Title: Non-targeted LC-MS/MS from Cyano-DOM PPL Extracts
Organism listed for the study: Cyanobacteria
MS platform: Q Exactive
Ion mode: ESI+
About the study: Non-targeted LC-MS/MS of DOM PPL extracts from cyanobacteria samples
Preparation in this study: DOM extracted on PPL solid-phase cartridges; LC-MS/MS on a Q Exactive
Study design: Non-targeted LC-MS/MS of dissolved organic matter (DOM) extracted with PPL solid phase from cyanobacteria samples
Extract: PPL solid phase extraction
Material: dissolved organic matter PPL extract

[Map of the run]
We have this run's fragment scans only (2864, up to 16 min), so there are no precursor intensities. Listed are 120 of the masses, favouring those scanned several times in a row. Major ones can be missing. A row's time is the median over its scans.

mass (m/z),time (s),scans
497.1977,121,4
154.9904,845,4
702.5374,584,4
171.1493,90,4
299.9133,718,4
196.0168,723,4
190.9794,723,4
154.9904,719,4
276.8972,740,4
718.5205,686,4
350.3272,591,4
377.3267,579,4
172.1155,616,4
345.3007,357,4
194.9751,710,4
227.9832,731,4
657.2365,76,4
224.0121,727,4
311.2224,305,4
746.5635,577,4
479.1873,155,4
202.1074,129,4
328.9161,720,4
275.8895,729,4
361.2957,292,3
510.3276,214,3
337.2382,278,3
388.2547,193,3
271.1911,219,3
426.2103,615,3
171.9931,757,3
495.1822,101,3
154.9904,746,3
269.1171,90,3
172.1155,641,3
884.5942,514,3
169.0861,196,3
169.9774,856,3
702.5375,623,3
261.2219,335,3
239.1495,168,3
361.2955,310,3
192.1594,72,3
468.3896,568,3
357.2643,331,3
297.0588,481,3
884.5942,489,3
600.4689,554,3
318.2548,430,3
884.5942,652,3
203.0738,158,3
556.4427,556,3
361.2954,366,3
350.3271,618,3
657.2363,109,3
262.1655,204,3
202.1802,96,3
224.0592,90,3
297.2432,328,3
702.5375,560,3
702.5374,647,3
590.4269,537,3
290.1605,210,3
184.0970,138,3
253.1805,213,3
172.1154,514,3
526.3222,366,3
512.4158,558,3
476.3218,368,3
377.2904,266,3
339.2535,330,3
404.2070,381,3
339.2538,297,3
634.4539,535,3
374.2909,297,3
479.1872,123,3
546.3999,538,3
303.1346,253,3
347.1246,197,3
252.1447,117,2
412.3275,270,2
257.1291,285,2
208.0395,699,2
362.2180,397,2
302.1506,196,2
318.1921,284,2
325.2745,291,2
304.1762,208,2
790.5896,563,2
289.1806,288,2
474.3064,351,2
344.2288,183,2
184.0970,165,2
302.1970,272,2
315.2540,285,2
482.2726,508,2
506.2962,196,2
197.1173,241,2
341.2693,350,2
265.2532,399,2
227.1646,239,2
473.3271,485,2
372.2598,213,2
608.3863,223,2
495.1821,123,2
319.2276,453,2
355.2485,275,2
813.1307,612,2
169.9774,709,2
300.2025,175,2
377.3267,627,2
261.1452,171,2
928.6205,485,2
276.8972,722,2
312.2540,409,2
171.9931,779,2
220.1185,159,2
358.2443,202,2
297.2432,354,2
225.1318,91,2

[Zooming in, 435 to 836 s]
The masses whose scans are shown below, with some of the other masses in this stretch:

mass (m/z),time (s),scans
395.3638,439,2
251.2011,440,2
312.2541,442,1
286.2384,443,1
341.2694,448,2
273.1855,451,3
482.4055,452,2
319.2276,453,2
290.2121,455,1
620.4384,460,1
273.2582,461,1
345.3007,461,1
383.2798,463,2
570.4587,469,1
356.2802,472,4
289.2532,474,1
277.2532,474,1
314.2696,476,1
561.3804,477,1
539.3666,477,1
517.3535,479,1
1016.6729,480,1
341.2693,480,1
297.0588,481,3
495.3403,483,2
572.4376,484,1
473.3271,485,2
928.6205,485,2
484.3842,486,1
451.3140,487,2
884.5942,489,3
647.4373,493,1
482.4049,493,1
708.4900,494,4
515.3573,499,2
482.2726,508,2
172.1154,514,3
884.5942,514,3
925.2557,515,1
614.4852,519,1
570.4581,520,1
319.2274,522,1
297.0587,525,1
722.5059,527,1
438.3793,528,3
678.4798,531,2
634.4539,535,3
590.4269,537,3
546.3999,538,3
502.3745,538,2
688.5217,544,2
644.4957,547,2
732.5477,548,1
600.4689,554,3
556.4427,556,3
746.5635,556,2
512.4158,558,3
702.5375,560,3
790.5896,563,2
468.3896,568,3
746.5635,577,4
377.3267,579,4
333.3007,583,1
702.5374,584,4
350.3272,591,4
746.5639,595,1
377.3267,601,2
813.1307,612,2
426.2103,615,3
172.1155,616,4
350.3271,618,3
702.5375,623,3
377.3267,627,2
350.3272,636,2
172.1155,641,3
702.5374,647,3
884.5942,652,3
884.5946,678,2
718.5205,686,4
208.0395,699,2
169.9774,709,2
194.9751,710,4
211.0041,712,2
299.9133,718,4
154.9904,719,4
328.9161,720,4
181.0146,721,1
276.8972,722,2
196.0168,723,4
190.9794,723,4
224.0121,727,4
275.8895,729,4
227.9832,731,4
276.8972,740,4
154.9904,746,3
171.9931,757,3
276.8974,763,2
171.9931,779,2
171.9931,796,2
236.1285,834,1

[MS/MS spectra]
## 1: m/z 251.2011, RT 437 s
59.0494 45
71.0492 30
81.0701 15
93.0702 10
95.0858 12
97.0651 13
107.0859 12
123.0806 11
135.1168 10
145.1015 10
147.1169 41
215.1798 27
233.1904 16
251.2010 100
Composition C16H27O2+; not identified further. Confidence 1.00.
Assigned peaks: 251.2010 C16H27O2+ (precursor); 233.1904 C16H25O+; 215.1798 C16H23+; 147.1169 C11H15+; 135.1168 C10H15+; 123.0806 C8H11O+; 107.0859 C8H11+; 97.0651 C6H9O+; 95.0858 C7H11+; 93.0702 C7H9+; 81.0701 C6H9+; 71.0492 C4H7O+; 59.0494 C3H7O+

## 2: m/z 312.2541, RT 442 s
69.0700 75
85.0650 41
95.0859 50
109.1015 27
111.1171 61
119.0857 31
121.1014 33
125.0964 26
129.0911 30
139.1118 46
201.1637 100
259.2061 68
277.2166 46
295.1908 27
Composition C18H34NO3+; not identified further. Confidence 0.94.
Assigned peaks: 277.2166 C18H29O2+; 259.2061 C18H27O+; 201.1637 C15H21+; 139.1118 C9H15O+; 129.0911 C7H13O2+; 125.0964 C8H13O+; 121.1014 C9H13+; 119.0857 C9H11+; 111.1171 C8H15+; 109.1015 C8H13+; 95.0859 C7H11+; 85.0650 C5H9O+; 69.0700 C5H9+

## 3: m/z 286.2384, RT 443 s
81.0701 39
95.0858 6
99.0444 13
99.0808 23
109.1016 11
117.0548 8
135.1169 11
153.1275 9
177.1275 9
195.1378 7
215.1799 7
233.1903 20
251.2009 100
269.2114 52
Composition C16H32NO3+; not identified further. Confidence 0.99.
Assigned peaks: 269.2114 C16H29O3+; 251.2009 C16H27O2+; 233.1903 C16H25O+; 215.1799 C16H23+; 153.1275 C10H17O+; 135.1169 C10H15+; 117.0548 C5H9O3+; 109.1016 C8H13+; 99.0808 C6H11O+; 99.0444 C5H7O2+; 95.0858 C7H11+; 81.0701 C6H9+

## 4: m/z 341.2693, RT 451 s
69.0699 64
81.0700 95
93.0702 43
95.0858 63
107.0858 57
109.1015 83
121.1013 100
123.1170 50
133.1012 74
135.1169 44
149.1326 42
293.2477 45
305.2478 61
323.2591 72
Composition C20H37O4+; not identified further. Confidence 1.00.
Assigned peaks: 323.2591 C20H35O3+; 305.2478 C20H33O2+; 293.2477 C19H33O2+; 149.1326 C11H17+; 135.1169 C10H15+; 133.1012 C10H13+; 123.1170 C9H15+; 121.1013 C9H13+; 109.1015 C8H13+; 107.0858 C8H11+; 95.0858 C7H11+; 93.0702 C7H9+; 81.0700 C6H9+; 69.0699 C5H9+

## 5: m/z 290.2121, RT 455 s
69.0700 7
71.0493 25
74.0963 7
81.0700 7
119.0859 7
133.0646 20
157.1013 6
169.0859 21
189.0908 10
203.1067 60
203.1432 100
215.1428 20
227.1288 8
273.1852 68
Composition C18H28NO2+; not identified further. Confidence 0.97.
Assigned peaks: 273.1852 C18H25O2+; 215.1428 C15H19O+; 203.1432 C14H19O+; 203.1067 C13H15O2+; 189.0908 C12H13O2+; 157.1013 C12H13+; 133.0646 C9H9O+; 119.0859 C9H11+; 81.0700 C6H9+; 71.0493 C4H7O+; 69.0700 C5H9+

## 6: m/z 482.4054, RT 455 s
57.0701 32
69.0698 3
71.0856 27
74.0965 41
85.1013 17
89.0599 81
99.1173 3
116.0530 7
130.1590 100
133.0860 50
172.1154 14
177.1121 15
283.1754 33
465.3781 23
Composition C25H56NO7+; not identified further. Confidence 0.97. Class: Organooxygen compounds.
Assigned peaks: 465.3781 C25H53O7+; 283.1754 C12H27O7+; 85.1013 C6H13+; 71.0856 C5H11+; 57.0701 C4H9+

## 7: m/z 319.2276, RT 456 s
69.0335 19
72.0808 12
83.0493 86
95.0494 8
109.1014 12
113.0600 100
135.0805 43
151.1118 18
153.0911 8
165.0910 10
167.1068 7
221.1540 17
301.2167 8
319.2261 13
Composition C20H31O3+; not identified further. Confidence 1.00. Class: Prenol lipids.
Assigned peaks: 319.2261 C20H31O3+ (precursor); 301.2167 C20H29O2+; 221.1540 C14H21O2+; 167.1068 C10H15O2+; 165.0910 C10H13O2+; 153.0911 C9H13O2+; 151.1118 C10H15O+; 135.0805 C9H11O+; 113.0600 C6H9O2+; 109.1014 C8H13+; 95.0494 C6H7O+; 83.0493 C5H7O+; 69.0335 C4H5O+

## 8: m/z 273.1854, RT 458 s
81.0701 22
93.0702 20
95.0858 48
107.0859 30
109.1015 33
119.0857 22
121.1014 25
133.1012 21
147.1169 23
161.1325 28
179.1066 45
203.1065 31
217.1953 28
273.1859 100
Composition C18H25O2+; not identified further. Confidence 0.99.
Assigned peaks: 273.1859 C18H25O2+ (precursor); 217.1953 C16H25+; 203.1065 C13H15O2+; 179.1066 C11H15O2+; 161.1325 C12H17+; 147.1169 C11H15+; 133.1012 C10H13+; 121.1014 C9H13+; 119.0857 C9H11+; 109.1015 C8H13+; 107.0859 C8H11+; 95.0858 C7H11+; 93.0702 C7H9+; 81.0701 C6H9+

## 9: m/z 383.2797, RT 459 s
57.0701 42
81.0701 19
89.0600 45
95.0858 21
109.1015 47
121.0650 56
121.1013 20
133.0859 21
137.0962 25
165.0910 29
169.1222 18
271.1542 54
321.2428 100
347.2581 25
Composition C22H39O5+; not identified further. Confidence 1.00.
Assigned peaks: 347.2581 C22H35O3+; 321.2428 C20H33O3+; 271.1542 C14H23O5+; 169.1222 C10H17O2+; 165.0910 C10H13O2+; 137.0962 C9H13O+; 121.1013 C9H13+; 121.0650 C8H9O+; 109.1015 C8H13+; 95.0858 C7H11+; 81.0701 C6H9+; 57.0701 C4H9+

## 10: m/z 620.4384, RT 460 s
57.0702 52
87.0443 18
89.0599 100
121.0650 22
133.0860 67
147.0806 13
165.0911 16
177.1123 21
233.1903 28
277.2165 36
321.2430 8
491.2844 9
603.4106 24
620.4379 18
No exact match. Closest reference: Nonoxynol-9, CCCCCCCCCc1ccc(OCCOCCOCCOCCOCCOCCOCCOCCOCCO)cc1 ([M+NH4]+ 634.4525), shifted by -14.0157 (-CH2). So [M+NH4]+ of C32H58O10. Probably one CH2 fewer (demethylated form or lower homolog); the site is not known. The formula is firmer than the structure.
Assigned peaks: 620.4379 C32H62NO10+ (precursor); 603.4106 C32H59O10+; 491.2844 C24H43O10+; 321.2430 C20H33O3+; 277.2165 C18H29O2+; 233.1903 C16H25O+; 177.1123 C8H17O4+; 165.0911 C10H13O2+; 147.0806 C10H11O+; 133.0860 C6H13O3+; 121.0650 C8H9O+; 89.0599 C4H9O2+; 87.0443 C4H7O2+; 57.0702 C4H9+

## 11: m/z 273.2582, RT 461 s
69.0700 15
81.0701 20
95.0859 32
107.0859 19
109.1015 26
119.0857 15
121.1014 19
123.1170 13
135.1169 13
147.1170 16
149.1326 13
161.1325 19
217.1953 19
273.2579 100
Composition C20H33+; not identified further. Confidence 1.00.
Assigned peaks: 273.2579 C20H33+ (precursor); 217.1953 C16H25+; 161.1325 C12H17+; 149.1326 C11H17+; 147.1170 C11H15+; 135.1169 C10H15+; 123.1170 C9H15+; 121.1014 C9H13+; 119.0857 C9H11+; 109.1015 C8H13+; 107.0859 C8H11+; 95.0859 C7H11+; 81.0701 C6H9+; 69.0700 C5H9+

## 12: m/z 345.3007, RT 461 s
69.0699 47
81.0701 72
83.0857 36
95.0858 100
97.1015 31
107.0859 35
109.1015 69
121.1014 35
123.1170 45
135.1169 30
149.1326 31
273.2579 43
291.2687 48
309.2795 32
Ion C20H41O4+, likely [M+H]+ of C20H40O4; structure open. Confidence 0.86.
Assigned peaks: 309.2795 C20H37O2+; 291.2687 C20H35O+; 273.2579 C20H33+; 149.1326 C11H17+; 135.1169 C10H15+; 123.1170 C9H15+; 121.1014 C9H13+; 109.1015 C8H13+; 107.0859 C8H11+; 97.1015 C7H13+; 95.0858 C7H11+; 83.0857 C6H11+; 81.0701 C6H9+; 69.0699 C5H9+

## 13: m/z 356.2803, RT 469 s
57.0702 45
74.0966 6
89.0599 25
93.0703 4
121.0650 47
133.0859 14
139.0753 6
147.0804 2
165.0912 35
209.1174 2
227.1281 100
Composition C20H38NO4+; not identified further. Confidence 1.00. Class: Benzene and substituted derivatives.
Assigned peaks: 227.1281 C12H19O4+; 165.0912 C10H13O2+; 139.0753 C8H11O2+; 121.0650 C8H9O+; 57.0702 C4H9+

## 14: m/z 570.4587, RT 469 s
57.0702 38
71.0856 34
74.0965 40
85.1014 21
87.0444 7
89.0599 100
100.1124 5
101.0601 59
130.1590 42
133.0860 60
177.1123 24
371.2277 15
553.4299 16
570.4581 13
Composition C29H64NO9+; not identified further. Confidence 1.00. Class: Organooxygen compounds.
Assigned peaks: 570.4581 C29H64NO9+ (precursor); 553.4299 C29H61O9+; 371.2277 C16H35O9+; 177.1123 C8H17O4+; 133.0860 C6H13O3+; 101.0601 C5H9O2+; 89.0599 C4H9O2+; 87.0444 C4H7O2+; 85.1014 C6H13+; 71.0856 C5H11+; 57.0702 C4H9+

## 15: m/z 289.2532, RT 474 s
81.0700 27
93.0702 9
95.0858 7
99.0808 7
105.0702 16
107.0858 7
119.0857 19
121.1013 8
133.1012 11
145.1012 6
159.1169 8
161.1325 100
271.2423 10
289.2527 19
Composition C20H33O+; not identified further. Confidence 1.00.
Assigned peaks: 289.2527 C20H33O+ (precursor); 271.2423 C20H31+; 161.1325 C12H17+; 159.1169 C12H15+; 145.1012 C11H13+; 133.1012 C10H13+; 121.1013 C9H13+; 119.0857 C9H11+; 107.0858 C8H11+; 105.0702 C8H9+; 99.0808 C6H11O+; 95.0858 C7H11+; 93.0702 C7H9+; 81.0700 C6H9+

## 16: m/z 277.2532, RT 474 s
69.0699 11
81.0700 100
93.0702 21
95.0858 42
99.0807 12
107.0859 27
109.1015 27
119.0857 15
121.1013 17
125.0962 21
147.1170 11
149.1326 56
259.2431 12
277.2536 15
Composition C19H33O+; not identified further. Confidence 1.00.
Assigned peaks: 277.2536 C19H33O+ (precursor); 259.2431 C19H31+; 149.1326 C11H17+; 147.1170 C11H15+; 125.0962 C8H13O+; 121.1013 C9H13+; 119.0857 C9H11+; 109.1015 C8H13+; 107.0859 C8H11+; 99.0807 C6H11O+; 95.0858 C7H11+; 93.0702 C7H9+; 81.0700 C6H9+; 69.0699 C5H9+

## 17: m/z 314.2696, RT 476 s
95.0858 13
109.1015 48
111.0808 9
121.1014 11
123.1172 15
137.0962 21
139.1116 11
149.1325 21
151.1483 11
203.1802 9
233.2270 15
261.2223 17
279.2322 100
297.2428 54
Composition C18H36NO3+; not identified further. Confidence 1.00.
Assigned peaks: 297.2428 C18H33O3+; 279.2322 C18H31O2+; 261.2223 C18H29O+; 233.2270 C17H29+; 203.1802 C15H23+; 151.1483 C11H19+; 149.1325 C11H17+; 139.1116 C9H15O+; 137.0962 C9H13O+; 123.1172 C9H15+; 121.1014 C9H13+; 111.0808 C7H11O+; 109.1015 C8H13+; 95.0858 C7H11+

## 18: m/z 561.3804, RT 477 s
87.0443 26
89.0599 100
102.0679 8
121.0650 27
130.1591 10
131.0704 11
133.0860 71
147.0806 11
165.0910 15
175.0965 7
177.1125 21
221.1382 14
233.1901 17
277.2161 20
Ion C33H53O7+, likely [M+H]+ of C33H52O7; structure open. This scan alone may not settle the call. Confidence 0.70.
Assigned peaks: 277.2161 C18H29O2+; 233.1901 C16H25O+; 175.0965 C8H15O4+; 165.0910 C10H13O2+; 147.0806 C10H11O+; 131.0704 C6H11O3+; 121.0650 C8H9O+; 87.0443 C4H7O2+

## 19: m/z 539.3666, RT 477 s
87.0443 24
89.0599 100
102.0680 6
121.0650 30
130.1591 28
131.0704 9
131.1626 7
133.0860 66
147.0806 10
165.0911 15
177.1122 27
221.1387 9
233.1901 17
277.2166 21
Fragments with one fitting formula: 133.0860 C6H13O3+, 131.0704 C6H11O3+, 130.1591 C8H20N+, 121.0650 C8H9O+, 89.0599 C4H9O2+, 87.0443 C4H7O2+. Possible markers: 133.0860 (polyethylene glycol unit), 89.0599 (polyethylene glycol unit). No confident formula. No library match.

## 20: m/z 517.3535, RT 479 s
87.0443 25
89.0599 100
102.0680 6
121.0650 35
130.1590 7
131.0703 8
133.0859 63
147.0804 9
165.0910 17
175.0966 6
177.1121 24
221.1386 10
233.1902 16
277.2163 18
Ion C31H49O6+, likely [M+H]+ of C31H48O6; structure open. Confidence 0.76.
Assigned peaks: 277.2163 C18H29O2+; 233.1902 C16H25O+; 175.0966 C8H15O4+; 165.0910 C10H13O2+; 147.0804 C10H11O+; 131.0703 C6H11O3+; 121.0650 C8H9O+; 87.0443 C4H7O2+

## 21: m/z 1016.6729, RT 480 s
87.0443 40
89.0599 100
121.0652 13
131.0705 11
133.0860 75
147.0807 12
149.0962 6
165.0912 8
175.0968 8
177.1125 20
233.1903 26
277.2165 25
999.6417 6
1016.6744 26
Ion C50H98NO19+, likely [M+NH4]+ of C50H94O19; structure open. Confidence 0.91. Class: Benzene and substituted derivatives.
Chance of each structure for C50H94O19 [M+NH4]+: 48% CC(C)(C)CC(C)(C)c1ccc(OCCOCCOCCOCCOCCOCCOCCOCCOCCOCCOCCOCCOCCOCCOCCOCCOCCOCCO)cc1; 21% CCCCCCCCc1ccc(OCCOCCOCCOCCOCCOCCOCCOCCOCCOCCOCCOCCOCCOCCOCCOCCOCCOCCO)cc1; 31% not listed
Assigned peaks: 1016.6744 C50H98NO19+ (precursor); 277.2165 C18H29O2+; 233.1903 C16H25O+; 177.1125 C8H17O4+; 175.0968 C8H15O4+; 165.0912 C10H13O2+; 149.0962 C10H13O+; 147.0807 C10H11O+; 133.0860 C6H13O3+; 131.0705 C6H11O3+; 121.0652 C8H9O+; 89.0599 C4H9O2+; 87.0443 C4H7O2+

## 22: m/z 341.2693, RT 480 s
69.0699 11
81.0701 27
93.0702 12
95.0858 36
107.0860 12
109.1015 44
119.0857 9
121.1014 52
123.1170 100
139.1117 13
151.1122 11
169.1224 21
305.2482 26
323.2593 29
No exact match. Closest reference: FA 20:2 ([M+H]+ 309.2788), shifted by +31.9898 (+O2). Ion C20H37O4+, neutral C20H36O4. The formula is firmer than the structure.
Assigned peaks: 323.2593 C20H35O3+; 305.2482 C20H33O2+; 169.1224 C10H17O2+; 151.1122 C10H15O+; 123.1170 C9H15+; 121.1014 C9H13+; 119.0857 C9H11+; 109.1015 C8H13+; 107.0860 C8H11+; 95.0858 C7H11+; 93.0702 C7H9+; 81.0701 C6H9+

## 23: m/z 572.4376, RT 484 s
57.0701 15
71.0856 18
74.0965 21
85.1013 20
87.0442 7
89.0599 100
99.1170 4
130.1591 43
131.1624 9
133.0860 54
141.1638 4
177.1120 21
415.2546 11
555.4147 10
Composition C28H62NO10+; not identified further. Confidence 1.00. Class: Organooxygen compounds.
Assigned peaks: 415.2546 C18H39O10+; 177.1120 C8H17O4+; 141.1638 C10H21+; 133.0860 C6H13O3+; 89.0599 C4H9O2+; 87.0442 C4H7O2+; 85.1013 C6H13+; 71.0856 C5H11+; 57.0701 C4H9+

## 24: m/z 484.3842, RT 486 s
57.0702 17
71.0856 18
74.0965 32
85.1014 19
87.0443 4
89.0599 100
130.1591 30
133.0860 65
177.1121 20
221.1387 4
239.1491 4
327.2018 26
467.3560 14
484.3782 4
Composition C24H54NO8+; not identified further. Confidence 1.00. Class: Organooxygen compounds.
Assigned peaks: 327.2018 C14H31O8+; 221.1387 C10H21O5+; 177.1121 C8H17O4+; 133.0860 C6H13O3+; 89.0599 C4H9O2+; 85.1014 C6H13+; 71.0856 C5H11+; 57.0702 C4H9+

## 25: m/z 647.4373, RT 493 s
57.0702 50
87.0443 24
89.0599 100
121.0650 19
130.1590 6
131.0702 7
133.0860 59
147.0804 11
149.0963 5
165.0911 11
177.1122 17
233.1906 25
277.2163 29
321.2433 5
Composition C34H63O11+; not identified further. Confidence 0.93. Class: Benzene and substituted derivatives.
Assigned peaks: 321.2433 C20H33O3+; 277.2163 C18H29O2+; 233.1906 C16H25O+; 177.1122 C8H17O4+; 165.0911 C10H13O2+; 149.0963 C10H13O+; 147.0804 C10H11O+; 133.0860 C6H13O3+; 131.0702 C6H11O3+; 121.0650 C8H9O+; 89.0599 C4H9O2+; 87.0443 C4H7O2+; 57.0702 C4H9+

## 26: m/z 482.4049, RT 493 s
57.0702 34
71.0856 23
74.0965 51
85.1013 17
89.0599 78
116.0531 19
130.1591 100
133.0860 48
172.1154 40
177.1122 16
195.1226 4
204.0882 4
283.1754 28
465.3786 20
Composition C25H56NO7+; not identified further. Confidence 0.97. Class: Organooxygen compounds.
Assigned peaks: 465.3786 C25H53O7+; 283.1754 C12H27O7+; 85.1013 C6H13+; 71.0856 C5H11+; 57.0702 C4H9+

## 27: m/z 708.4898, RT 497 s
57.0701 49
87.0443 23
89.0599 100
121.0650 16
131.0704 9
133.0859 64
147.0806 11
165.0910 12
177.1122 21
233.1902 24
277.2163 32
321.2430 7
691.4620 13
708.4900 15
Ion C36H70NO12+, likely [M+NH4]+ of C36H66O12; structure open. Confidence 0.97. Class: Benzene and substituted derivatives.
Chance of each structure for C36H66O12 [M+NH4]+: 62% Octoxynol-11, CC(C)(C)CC(C)(C)c1ccc(OCCOCCOCCOCCOCCOCCOCCOCCOCCOCCOCCO)cc1; 3% CCCCCCCCc1ccc(OCCOCCOCCOCCOCCOCCOCCOCCOCCOCCOCCO)cc1; 35% not listed
Assigned peaks: 708.4900 C36H70NO12+ (precursor); 691.4620 C36H67O12+; 321.2430 C20H33O3+; 277.2163 C18H29O2+; 233.1902 C16H25O+; 177.1122 C8H17O4+; 165.0910 C10H13O2+; 147.0806 C10H11O+; 133.0859 C6H13O3+; 131.0704 C6H11O3+; 121.0650 C8H9O+; 89.0599 C4H9O2+; 87.0443 C4H7O2+; 57.0701 C4H9+

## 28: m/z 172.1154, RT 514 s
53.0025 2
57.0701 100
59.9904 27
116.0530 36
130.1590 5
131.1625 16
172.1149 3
Ion C9H18NS+, likely [M+H]+ of C9H17NS; structure open. Confidence 0.97.
Chance of each structure for C9H17NS [M+H]+: 14% 1-isothiocyanato-2,4,4-trimethylpentane, CC(CN=C=S)CC(C)(C)C; 7% CC(C)CCCCCN=C=S (in silico); 5% 1-isothiocyanatooctane, CCCCCCCCN=C=S; 74% not listed
Assigned peaks: 172.1149 C9H18NS+ (precursor); 116.0530 C5H10NS+; 59.9904 CH2NS+; 57.0701 C4H9+

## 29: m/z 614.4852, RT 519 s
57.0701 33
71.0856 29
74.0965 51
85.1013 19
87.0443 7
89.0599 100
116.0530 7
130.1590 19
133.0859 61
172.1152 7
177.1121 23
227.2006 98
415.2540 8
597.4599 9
Composition C31H68NO10+; not identified further. Confidence 0.99. Class: Organooxygen compounds.
Assigned peaks: 597.4599 C31H65O10+; 415.2540 C18H39O10+; 227.2006 C14H27O2+; 177.1121 C8H17O4+; 133.0859 C6H13O3+; 89.0599 C4H9O2+; 87.0443 C4H7O2+; 85.1013 C6H13+; 71.0856 C5H11+; 57.0701 C4H9+

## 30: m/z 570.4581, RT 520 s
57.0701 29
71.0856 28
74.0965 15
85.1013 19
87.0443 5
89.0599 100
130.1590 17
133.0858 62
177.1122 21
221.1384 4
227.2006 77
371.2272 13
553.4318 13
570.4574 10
Composition C29H64NO9+; not identified further. Confidence 0.98. Class: Organooxygen compounds.
Assigned peaks: 570.4574 C29H64NO9+ (precursor); 553.4318 C29H61O9+; 371.2272 C16H35O9+; 227.2006 C14H27O2+; 221.1384 C10H21O5+; 177.1122 C8H17O4+; 133.0858 C6H13O3+; 89.0599 C4H9O2+; 87.0443 C4H7O2+; 85.1013 C6H13+; 71.0856 C5H11+; 57.0701 C4H9+

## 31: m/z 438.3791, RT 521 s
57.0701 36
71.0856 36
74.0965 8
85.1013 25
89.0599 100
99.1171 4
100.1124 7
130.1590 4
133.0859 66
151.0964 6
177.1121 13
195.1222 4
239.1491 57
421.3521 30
Ion C23H52NO6+, likely [M+NH4]+ of C23H48O6; structure open. Confidence 0.99. Class: Organooxygen compounds.
Assigned peaks: 421.3521 C23H49O6+; 239.1491 C10H23O6+; 195.1222 C8H19O5+; 151.0964 C6H15O4+; 99.1171 C7H15+; 85.1013 C6H13+; 71.0856 C5H11+; 57.0701 C4H9+

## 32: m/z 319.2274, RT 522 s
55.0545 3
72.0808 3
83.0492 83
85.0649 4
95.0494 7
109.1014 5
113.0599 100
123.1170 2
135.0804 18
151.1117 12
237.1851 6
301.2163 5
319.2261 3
Composition C20H31O3+; not identified further. Confidence 1.00. Class: Prenol lipids.
Assigned peaks: 319.2261 C20H31O3+ (precursor); 301.2163 C20H29O2+; 237.1851 C15H25O2+; 151.1117 C10H15O+; 135.0804 C9H11O+; 113.0599 C6H9O2+; 109.1014 C8H13+; 95.0494 C6H7O+; 83.0492 C5H7O+

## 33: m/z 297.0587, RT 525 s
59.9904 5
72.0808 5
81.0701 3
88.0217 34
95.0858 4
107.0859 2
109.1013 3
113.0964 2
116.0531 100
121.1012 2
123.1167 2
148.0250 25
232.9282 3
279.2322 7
Neutral formula C10H20N2S4 ([M+H]+); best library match Disulfiram, SMILES C(C)N(CC)C(=S)SSC(=S)N(CC)CC. Belongs to Organonitrogen compounds.

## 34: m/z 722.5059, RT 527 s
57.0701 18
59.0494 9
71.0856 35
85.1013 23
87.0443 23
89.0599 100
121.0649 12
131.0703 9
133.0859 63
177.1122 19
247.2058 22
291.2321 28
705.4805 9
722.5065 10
Composition C37H72NO12+; not identified further. Confidence 0.98. Class: Phenol ethers.
Assigned peaks: 722.5065 C37H72NO12+ (precursor); 705.4805 C37H69O12+; 291.2321 C19H31O2+; 247.2058 C17H27O+; 177.1122 C8H17O4+; 133.0859 C6H13O3+; 131.0703 C6H11O3+; 121.0649 C8H9O+; 89.0599 C4H9O2+; 87.0443 C4H7O2+; 85.1013 C6H13+; 71.0856 C5H11+; 59.0494 C3H7O+; 57.0701 C4H9+

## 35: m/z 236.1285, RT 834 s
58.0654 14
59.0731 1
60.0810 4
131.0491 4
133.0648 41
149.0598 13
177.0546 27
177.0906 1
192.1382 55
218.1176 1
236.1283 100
Composition C13H18NO3+; not identified further. Confidence 0.99.
Assigned peaks: 236.1283 C13H18NO3+ (precursor); 192.1382 C12H18NO+; 177.0546 C10H9O3+; 149.0598 C9H9O2+; 133.0648 C9H9O+; 131.0491 C9H7O+; 60.0810 C3H10N+; 58.0654 C3H8N+

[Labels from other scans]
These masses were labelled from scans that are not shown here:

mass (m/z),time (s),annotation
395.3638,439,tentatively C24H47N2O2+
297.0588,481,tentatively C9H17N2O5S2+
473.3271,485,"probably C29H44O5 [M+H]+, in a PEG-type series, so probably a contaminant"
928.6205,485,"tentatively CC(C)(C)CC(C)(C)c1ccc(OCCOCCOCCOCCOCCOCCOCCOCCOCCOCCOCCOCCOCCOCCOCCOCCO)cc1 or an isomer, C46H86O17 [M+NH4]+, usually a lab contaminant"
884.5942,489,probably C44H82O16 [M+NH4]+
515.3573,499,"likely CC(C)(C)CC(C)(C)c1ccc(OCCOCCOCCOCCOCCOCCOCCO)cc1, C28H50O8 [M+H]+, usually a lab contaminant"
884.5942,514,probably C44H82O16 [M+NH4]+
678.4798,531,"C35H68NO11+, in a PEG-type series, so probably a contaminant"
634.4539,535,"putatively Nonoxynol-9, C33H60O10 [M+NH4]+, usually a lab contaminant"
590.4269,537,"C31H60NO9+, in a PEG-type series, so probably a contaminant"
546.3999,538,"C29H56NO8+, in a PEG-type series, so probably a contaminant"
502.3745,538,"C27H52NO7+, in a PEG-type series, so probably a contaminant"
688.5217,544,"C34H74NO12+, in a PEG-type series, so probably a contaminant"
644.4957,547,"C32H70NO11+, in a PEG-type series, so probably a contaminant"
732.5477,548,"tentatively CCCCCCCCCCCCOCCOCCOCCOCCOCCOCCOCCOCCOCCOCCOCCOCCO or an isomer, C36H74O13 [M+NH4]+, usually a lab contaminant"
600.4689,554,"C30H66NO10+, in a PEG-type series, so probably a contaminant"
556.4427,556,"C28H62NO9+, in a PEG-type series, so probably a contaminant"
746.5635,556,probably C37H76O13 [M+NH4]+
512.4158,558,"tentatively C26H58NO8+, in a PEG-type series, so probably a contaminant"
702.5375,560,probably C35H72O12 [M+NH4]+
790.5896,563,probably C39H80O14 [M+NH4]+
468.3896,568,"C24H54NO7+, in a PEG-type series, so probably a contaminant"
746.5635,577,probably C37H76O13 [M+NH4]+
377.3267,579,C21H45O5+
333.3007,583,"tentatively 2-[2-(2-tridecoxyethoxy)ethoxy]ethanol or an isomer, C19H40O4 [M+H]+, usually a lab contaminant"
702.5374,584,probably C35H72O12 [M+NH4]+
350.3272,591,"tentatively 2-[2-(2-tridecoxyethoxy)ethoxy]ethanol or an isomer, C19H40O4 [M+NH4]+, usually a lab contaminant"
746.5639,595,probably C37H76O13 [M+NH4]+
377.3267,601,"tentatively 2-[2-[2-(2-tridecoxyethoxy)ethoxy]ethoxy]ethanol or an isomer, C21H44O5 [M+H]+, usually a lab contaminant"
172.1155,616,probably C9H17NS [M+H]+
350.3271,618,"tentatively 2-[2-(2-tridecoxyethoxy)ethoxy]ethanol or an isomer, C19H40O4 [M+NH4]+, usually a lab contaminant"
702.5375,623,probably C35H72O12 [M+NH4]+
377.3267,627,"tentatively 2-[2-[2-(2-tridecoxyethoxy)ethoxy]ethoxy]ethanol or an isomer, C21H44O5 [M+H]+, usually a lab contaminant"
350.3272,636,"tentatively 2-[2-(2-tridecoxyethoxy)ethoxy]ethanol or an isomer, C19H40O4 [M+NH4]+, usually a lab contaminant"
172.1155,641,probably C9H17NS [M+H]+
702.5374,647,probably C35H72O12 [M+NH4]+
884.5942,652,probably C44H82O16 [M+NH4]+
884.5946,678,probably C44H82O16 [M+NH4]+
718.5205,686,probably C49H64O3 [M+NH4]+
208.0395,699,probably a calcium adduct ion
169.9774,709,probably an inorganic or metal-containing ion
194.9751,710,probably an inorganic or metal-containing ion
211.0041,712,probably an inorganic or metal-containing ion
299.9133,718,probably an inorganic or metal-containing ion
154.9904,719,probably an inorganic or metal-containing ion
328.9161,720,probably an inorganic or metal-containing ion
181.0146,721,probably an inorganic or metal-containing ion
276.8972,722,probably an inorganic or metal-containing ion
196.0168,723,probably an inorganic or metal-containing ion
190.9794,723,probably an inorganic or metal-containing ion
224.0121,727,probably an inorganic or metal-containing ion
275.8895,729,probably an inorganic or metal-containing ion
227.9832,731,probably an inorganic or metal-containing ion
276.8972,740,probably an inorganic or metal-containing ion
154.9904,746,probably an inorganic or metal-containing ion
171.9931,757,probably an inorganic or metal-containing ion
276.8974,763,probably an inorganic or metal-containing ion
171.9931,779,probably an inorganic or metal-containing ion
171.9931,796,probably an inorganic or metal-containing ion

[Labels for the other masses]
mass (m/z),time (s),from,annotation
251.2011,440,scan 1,C16H27O2+
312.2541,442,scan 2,C18H34NO3+
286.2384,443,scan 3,C16H32NO3+
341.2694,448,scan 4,C20H37O4+
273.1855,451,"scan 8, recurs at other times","C18H25O2+ (perhaps background, or a peak's tail)"
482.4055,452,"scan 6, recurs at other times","C25H56NO7+ (perhaps background, or a peak's tail)"
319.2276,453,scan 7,C20H31O3+
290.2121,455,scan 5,C18H28NO2+
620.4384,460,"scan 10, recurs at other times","probably C32H58O10 [M+NH4]+ (perhaps background, or a peak's tail)"
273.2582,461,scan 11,C20H33+
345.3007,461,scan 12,probably C20H40O4 [M+H]+
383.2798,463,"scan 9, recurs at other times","C22H39O5+ (perhaps background, or a peak's tail)"
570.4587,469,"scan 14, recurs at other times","C29H64NO9+ (perhaps background, or a peak's tail)"
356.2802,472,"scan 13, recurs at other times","C20H38NO4+ (perhaps background, or a peak's tail)"
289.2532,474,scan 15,C20H33O+
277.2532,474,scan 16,C19H33O+
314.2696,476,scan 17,C18H36NO3+
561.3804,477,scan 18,"probably C33H52O7 [M+H]+, in a PEG-type series, so probably a contaminant"
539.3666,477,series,"probably a PEG-type polymer or detergent, in a series 44.026 Da apart in neutral mass"
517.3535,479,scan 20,"probably C31H48O6 [M+H]+, in a PEG-type series, so probably a contaminant"
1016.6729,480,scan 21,probably C50H94O19 [M+NH4]+
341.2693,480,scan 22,probably C20H36O4 [M+H]+
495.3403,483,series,"probably a PEG-type polymer or detergent, in a series 44.026 Da apart in neutral mass"
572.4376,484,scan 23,C28H62NO10+
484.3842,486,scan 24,C24H54NO8+
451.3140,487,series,"probably a PEG-type polymer or detergent, in a series 44.026 Da apart in neutral mass"
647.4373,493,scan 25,C34H63O11+
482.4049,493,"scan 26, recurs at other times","C25H56NO7+ (perhaps background, or a peak's tail)"
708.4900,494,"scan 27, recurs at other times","probably C36H66O12 [M+NH4]+ (perhaps background, or a peak's tail)"
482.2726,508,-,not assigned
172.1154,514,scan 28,probably C9H17NS [M+H]+
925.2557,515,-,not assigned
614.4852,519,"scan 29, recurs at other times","C31H68NO10+ (perhaps background, or a peak's tail)"
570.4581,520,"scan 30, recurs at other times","C29H64NO9+ (perhaps background, or a peak's tail)"
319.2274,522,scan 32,C20H31O3+
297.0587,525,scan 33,"putatively Disulfiram, C10H20N2S4 [M+H]+"
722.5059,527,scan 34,"C37H72NO12+, in a PEG-type series, so probably a contaminant"
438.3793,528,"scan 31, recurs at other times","probably C23H48O6 [M+NH4]+ (perhaps background, or a peak's tail)"
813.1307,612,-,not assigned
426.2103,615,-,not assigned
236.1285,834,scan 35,C13H18NO3+